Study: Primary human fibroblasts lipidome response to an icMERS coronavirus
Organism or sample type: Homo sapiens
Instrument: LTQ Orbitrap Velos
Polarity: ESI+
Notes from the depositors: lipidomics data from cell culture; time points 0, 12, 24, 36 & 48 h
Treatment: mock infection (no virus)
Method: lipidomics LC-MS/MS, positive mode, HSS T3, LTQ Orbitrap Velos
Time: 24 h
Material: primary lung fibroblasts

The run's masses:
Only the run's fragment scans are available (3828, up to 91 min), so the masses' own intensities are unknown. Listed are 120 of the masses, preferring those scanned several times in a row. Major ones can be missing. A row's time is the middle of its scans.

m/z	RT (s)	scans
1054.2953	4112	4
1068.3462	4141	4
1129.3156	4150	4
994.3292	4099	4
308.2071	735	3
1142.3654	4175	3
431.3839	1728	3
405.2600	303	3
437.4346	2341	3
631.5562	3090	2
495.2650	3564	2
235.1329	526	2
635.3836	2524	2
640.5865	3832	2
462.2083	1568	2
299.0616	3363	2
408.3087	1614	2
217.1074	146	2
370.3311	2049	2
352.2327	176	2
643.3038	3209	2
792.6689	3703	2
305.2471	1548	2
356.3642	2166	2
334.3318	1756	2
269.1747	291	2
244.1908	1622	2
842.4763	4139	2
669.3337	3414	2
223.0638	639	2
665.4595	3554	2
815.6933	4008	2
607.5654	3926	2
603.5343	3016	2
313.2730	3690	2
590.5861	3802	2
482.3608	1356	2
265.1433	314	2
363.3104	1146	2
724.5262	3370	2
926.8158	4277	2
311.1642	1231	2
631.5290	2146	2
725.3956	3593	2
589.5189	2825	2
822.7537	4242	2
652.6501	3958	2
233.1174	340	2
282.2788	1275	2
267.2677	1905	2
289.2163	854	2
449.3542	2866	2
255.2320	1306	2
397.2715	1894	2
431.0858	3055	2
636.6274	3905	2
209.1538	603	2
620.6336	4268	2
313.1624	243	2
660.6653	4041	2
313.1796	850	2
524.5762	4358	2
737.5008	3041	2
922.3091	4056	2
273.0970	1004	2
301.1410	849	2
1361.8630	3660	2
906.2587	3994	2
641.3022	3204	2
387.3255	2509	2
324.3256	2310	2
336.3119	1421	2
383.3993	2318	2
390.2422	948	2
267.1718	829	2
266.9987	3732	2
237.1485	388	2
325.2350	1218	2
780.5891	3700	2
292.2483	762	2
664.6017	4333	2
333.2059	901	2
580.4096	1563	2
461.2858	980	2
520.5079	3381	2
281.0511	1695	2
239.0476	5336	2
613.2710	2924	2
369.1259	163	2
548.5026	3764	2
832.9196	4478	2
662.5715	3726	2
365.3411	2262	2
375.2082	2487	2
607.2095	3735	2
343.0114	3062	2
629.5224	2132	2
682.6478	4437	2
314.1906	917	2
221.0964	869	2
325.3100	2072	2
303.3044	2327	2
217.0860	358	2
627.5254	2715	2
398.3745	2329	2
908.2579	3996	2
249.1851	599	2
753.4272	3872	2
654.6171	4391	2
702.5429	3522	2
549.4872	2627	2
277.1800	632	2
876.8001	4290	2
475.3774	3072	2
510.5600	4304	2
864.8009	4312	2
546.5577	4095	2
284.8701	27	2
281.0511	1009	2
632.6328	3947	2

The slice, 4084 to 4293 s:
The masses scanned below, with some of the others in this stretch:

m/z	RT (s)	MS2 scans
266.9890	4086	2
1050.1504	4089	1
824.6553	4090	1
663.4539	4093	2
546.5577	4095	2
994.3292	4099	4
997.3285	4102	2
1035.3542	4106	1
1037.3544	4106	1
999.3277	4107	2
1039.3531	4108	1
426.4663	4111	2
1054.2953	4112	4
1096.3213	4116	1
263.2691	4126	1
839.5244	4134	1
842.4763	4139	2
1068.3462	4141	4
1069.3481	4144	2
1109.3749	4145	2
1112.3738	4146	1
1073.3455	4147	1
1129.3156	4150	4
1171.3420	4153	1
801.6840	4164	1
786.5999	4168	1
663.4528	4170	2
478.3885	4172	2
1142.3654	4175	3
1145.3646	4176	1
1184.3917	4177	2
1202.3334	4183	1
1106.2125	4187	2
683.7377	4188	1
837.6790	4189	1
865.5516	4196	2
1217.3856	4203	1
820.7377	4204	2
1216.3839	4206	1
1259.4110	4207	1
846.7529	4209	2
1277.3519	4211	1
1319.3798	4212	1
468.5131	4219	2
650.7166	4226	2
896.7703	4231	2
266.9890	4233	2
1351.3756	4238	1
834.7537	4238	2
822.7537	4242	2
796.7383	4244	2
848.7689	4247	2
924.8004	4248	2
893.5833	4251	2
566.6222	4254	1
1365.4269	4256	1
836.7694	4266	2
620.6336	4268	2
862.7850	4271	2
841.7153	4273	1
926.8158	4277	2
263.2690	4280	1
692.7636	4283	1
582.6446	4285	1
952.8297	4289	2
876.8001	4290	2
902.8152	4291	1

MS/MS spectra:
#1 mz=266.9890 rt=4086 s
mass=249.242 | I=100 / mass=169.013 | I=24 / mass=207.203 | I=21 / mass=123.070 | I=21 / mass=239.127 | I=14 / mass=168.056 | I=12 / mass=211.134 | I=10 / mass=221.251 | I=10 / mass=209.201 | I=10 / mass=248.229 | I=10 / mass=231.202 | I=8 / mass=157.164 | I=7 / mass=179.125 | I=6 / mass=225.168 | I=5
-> Likely inorganic or metal-containing ion. A better scan would help confirm this.

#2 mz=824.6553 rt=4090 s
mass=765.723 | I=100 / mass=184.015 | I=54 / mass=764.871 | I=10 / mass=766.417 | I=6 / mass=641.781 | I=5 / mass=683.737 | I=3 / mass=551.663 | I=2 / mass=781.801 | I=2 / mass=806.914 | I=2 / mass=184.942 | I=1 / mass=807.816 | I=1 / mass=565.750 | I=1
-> Tentative composition C48H91NO7P+. A better scan would help confirm this. Some main peaks are unassigned, so the spectrum may be mixed.

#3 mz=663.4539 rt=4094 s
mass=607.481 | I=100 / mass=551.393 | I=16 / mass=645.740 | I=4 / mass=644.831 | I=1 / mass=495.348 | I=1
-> Composition C42H64O4P+; not identified further. A better scan would help confirm this. Some main peaks are unassigned, so the spectrum may be mixed.

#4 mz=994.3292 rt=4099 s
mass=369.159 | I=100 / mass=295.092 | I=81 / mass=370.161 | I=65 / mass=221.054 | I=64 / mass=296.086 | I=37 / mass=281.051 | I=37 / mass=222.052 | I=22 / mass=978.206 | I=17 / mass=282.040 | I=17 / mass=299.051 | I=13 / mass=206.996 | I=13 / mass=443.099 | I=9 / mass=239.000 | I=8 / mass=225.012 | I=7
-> Likely siloxane background ion. A better scan would help confirm this.

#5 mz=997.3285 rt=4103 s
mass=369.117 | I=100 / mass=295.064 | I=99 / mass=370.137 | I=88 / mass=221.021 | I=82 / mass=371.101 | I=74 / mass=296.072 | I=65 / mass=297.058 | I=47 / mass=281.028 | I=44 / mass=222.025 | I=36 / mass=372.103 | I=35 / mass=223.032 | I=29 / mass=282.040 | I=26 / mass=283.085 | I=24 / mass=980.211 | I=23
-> Likely siloxane background ion. A better scan would help confirm this.

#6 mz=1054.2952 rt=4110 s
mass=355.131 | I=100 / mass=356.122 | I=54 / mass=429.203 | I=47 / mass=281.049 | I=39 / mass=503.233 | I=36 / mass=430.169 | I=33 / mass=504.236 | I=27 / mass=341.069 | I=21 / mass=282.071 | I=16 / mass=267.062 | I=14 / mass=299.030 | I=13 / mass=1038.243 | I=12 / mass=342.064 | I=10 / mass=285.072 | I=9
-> Likely siloxane background ion. A better scan would help confirm this.

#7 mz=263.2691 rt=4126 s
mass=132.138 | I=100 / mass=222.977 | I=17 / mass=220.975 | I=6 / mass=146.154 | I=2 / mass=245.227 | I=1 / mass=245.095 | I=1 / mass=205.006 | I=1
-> Tentative composition C14H35N2O2+.
Peaks:
- 132.138 = C7H18NO+

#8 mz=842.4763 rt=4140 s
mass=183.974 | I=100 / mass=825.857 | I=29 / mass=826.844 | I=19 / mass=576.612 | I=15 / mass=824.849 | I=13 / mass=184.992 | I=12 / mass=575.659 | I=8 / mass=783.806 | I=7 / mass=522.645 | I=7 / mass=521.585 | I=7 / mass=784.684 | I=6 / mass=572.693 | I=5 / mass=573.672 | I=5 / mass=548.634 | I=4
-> Tentative composition C41H64N9O10+. A better scan would help confirm this.

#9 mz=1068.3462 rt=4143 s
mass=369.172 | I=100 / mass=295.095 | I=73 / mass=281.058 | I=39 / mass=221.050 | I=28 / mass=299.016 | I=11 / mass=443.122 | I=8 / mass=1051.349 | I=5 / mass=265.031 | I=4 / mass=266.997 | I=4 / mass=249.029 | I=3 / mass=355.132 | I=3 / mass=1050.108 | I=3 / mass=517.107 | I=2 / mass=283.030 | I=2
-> Likely siloxane background ion. A better scan would help confirm this.

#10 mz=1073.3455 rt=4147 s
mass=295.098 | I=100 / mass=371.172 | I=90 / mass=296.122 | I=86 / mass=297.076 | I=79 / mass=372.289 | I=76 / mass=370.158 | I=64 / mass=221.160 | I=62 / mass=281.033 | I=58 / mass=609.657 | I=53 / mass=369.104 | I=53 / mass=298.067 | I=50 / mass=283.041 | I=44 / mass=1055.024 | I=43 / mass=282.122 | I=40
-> Likely siloxane background ion. A better scan would help confirm this.

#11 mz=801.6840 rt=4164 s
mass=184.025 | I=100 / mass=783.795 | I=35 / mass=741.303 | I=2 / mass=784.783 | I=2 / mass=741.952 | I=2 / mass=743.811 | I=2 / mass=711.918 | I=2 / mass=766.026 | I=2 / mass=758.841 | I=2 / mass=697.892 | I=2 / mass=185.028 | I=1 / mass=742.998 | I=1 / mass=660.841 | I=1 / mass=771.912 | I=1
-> Tentative composition C46H94N2O6P+.

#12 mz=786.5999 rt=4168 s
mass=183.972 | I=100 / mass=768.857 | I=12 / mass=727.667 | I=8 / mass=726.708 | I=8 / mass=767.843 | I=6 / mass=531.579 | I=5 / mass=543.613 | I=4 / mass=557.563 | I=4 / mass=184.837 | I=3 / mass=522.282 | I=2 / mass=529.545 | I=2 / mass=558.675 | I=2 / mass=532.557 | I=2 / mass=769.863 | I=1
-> Tentative composition C44H85NO8P+. Some main peaks are unassigned, so the spectrum may be mixed.

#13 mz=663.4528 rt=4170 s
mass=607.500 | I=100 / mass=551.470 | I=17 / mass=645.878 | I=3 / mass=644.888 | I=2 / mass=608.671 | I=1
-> Composition C42H64O4P+; not identified further. A better scan would help confirm this. Some main peaks are unassigned, so the spectrum may be mixed.

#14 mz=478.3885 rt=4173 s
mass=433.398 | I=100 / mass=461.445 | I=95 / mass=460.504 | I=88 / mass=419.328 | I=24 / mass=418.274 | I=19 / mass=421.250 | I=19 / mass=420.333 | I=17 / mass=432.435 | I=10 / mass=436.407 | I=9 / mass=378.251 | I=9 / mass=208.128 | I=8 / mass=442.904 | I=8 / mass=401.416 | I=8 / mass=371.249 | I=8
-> Tentative composition C29H52NO4+. A better scan would help confirm this.

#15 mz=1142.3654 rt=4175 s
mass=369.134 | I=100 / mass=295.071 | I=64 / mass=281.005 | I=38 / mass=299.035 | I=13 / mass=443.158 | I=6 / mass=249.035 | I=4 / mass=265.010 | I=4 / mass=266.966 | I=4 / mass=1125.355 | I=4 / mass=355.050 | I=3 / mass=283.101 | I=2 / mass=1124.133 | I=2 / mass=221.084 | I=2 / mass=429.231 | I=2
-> Likely siloxane background ion. A better scan would help confirm this.

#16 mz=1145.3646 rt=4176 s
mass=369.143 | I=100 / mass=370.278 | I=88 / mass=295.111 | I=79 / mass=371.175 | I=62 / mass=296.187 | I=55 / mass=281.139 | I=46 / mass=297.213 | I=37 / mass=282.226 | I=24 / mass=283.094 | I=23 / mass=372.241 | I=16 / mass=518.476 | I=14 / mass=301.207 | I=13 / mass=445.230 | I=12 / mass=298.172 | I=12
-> Tentative composition C57H58ClN8O16+.
Peaks:
- 282.226 = C12H26N8+•
- 298.172 = C9H24N5O6+
- 370.278 = C13H36N7O5+

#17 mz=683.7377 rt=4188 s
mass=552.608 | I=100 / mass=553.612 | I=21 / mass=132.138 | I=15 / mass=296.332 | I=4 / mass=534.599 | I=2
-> Likely inorganic or metal-containing ion.

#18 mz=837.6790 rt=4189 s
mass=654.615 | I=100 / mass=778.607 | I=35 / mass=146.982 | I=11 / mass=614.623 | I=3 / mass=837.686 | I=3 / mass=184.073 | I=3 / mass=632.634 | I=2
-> Likely the lipid SM 42:1;O2 (C47H95N2O6P, [M+Na]+).
Peaks:
- 146.982 = C2H5NaO4P+
- 778.607 = C44H86NNaO6P+ (C3H9N lost)
- 837.686 = precursor

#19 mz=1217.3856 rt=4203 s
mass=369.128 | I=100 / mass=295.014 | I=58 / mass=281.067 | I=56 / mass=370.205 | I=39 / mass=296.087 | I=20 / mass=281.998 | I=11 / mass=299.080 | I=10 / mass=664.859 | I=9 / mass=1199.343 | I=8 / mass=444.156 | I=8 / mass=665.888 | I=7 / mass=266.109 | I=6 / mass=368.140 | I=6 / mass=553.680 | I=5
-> Likely siloxane background ion. A better scan would help confirm this.

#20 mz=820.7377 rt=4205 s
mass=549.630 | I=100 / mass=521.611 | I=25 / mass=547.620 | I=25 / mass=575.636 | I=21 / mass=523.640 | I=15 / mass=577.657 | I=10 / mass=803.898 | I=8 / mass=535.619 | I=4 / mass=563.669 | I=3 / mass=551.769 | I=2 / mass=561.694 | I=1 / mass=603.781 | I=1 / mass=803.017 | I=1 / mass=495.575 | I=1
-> Tentative composition C51H98NO6+.
Peaks:
- 547.620 = C39H79+
- 549.630 = C39H81+

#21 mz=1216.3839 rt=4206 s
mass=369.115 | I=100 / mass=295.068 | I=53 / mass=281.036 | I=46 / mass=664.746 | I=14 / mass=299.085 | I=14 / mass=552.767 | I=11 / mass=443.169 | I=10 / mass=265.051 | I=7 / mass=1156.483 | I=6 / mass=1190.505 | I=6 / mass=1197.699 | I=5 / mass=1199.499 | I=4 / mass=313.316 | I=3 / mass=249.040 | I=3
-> Likely siloxane background ion. A better scan would help confirm this.

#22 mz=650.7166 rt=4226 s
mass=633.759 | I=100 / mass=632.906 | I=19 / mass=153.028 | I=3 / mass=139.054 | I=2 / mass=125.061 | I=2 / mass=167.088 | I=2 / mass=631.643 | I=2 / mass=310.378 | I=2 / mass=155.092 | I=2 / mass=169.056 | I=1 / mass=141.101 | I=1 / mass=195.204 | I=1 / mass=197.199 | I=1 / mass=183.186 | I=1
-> Likely inorganic or metal-containing ion. A better scan would help confirm this.

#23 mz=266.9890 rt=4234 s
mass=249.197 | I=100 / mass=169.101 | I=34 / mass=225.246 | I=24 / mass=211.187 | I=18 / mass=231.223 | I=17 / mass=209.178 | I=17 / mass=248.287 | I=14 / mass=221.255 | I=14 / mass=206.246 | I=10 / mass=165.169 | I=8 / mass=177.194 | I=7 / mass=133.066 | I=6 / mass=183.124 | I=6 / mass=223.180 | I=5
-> Likely inorganic or metal-containing ion. A better scan would help confirm this.

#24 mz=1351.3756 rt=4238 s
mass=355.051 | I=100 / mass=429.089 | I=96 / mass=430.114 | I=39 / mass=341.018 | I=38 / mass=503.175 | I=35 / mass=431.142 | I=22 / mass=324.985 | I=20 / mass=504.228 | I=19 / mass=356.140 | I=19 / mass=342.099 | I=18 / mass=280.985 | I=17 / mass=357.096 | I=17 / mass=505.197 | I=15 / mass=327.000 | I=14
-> Likely siloxane background ion. A better scan would help confirm this.

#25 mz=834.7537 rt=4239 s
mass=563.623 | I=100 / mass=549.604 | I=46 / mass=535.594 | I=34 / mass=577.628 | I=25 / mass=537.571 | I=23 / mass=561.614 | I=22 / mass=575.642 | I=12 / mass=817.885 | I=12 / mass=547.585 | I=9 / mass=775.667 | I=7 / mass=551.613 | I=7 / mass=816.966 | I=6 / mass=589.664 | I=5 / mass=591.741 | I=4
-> Tentative composition C52H100NO6+. A better scan would help confirm this.

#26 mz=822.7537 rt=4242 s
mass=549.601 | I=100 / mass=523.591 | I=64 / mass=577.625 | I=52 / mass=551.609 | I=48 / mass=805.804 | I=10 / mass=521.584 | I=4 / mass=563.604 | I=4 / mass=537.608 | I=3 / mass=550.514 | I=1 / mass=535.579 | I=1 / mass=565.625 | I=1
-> Tentative composition C51H100NO6+. A better scan would help confirm this.

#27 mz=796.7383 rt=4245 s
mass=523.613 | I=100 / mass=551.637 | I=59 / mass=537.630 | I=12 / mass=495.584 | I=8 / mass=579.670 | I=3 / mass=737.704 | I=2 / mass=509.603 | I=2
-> Tentative composition C49H98NO6+.

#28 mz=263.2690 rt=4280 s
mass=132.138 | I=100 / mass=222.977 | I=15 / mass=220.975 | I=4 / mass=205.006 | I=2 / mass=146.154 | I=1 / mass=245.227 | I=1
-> Tentative composition C14H35N2O2+.
Peaks:
- 132.138 = C7H18NO+

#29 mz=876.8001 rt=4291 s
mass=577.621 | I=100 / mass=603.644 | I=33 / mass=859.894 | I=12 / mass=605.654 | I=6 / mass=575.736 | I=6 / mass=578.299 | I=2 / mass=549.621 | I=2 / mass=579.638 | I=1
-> Composition C55H106NO6+; not identified further. A better scan would help confirm this.

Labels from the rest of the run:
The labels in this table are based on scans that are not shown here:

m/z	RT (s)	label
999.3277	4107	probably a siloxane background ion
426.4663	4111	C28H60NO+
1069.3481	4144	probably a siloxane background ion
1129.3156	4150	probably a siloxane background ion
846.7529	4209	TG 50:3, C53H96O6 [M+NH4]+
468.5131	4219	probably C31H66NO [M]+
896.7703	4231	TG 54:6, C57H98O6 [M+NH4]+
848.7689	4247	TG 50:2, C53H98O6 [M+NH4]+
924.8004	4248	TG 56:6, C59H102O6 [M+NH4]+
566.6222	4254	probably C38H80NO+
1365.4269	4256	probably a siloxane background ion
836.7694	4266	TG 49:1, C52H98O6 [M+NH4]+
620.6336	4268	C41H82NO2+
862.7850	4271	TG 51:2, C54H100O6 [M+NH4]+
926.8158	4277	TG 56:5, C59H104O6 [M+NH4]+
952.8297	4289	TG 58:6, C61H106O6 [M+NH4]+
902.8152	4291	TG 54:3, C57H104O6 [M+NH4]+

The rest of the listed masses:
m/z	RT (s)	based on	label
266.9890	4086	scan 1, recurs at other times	probably an inorganic or metal-containing ion (perhaps background, or a peak's tail)
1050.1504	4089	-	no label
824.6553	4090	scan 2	tentatively C48H91NO7P+ (the spectrum may be mixed)
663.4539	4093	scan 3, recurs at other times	probably C42H64O4P+ (the spectrum may be mixed) (perhaps background, or a peak's tail)
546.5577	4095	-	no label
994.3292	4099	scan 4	probably a siloxane background ion
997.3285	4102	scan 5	probably a siloxane background ion
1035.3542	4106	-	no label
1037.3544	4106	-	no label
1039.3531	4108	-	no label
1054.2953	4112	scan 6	probably a siloxane background ion
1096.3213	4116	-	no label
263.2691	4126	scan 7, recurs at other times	tentatively C14H35N2O2+ (perhaps background, or a peak's tail)
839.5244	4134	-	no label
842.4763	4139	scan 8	tentatively C41H64N9O10+
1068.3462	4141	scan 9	probably a siloxane background ion
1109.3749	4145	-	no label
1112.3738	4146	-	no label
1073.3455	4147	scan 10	probably a siloxane background ion
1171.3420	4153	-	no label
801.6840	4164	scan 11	tentatively C46H94N2O6P+
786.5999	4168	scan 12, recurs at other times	tentatively C44H85NO8P+ (the spectrum may be mixed) (perhaps background, or a peak's tail)
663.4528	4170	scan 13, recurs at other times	probably C42H64O4P+ (the spectrum may be mixed) (perhaps background, or a peak's tail)
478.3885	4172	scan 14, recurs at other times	tentatively C29H52NO4+ (perhaps background, or a peak's tail)
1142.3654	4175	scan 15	probably a siloxane background ion
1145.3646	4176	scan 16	tentatively C57H58ClN8O16+
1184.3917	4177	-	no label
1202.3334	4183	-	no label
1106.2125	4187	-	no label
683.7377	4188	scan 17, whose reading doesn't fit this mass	no label
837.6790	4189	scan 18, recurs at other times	likely SM 42:1;O2, C47H95N2O6P [M+Na]+ (perhaps background, or a peak's tail)
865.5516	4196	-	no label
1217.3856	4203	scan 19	probably a siloxane background ion
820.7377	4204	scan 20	tentatively C51H98NO6+
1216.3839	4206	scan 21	probably a siloxane background ion
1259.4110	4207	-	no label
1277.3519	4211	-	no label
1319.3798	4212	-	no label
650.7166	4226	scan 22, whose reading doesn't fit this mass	no label
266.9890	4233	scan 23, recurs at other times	probably an inorganic or metal-containing ion (perhaps background, or a peak's tail)
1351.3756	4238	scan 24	probably a siloxane background ion
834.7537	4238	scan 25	tentatively C52H100NO6+
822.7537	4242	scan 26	tentatively C51H100NO6+
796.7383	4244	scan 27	tentatively C49H98NO6+
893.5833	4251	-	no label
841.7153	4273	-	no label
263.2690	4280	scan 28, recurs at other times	tentatively C14H35N2O2+ (perhaps background, or a peak's tail)
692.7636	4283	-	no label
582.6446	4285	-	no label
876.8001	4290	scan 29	probably C55H106NO6+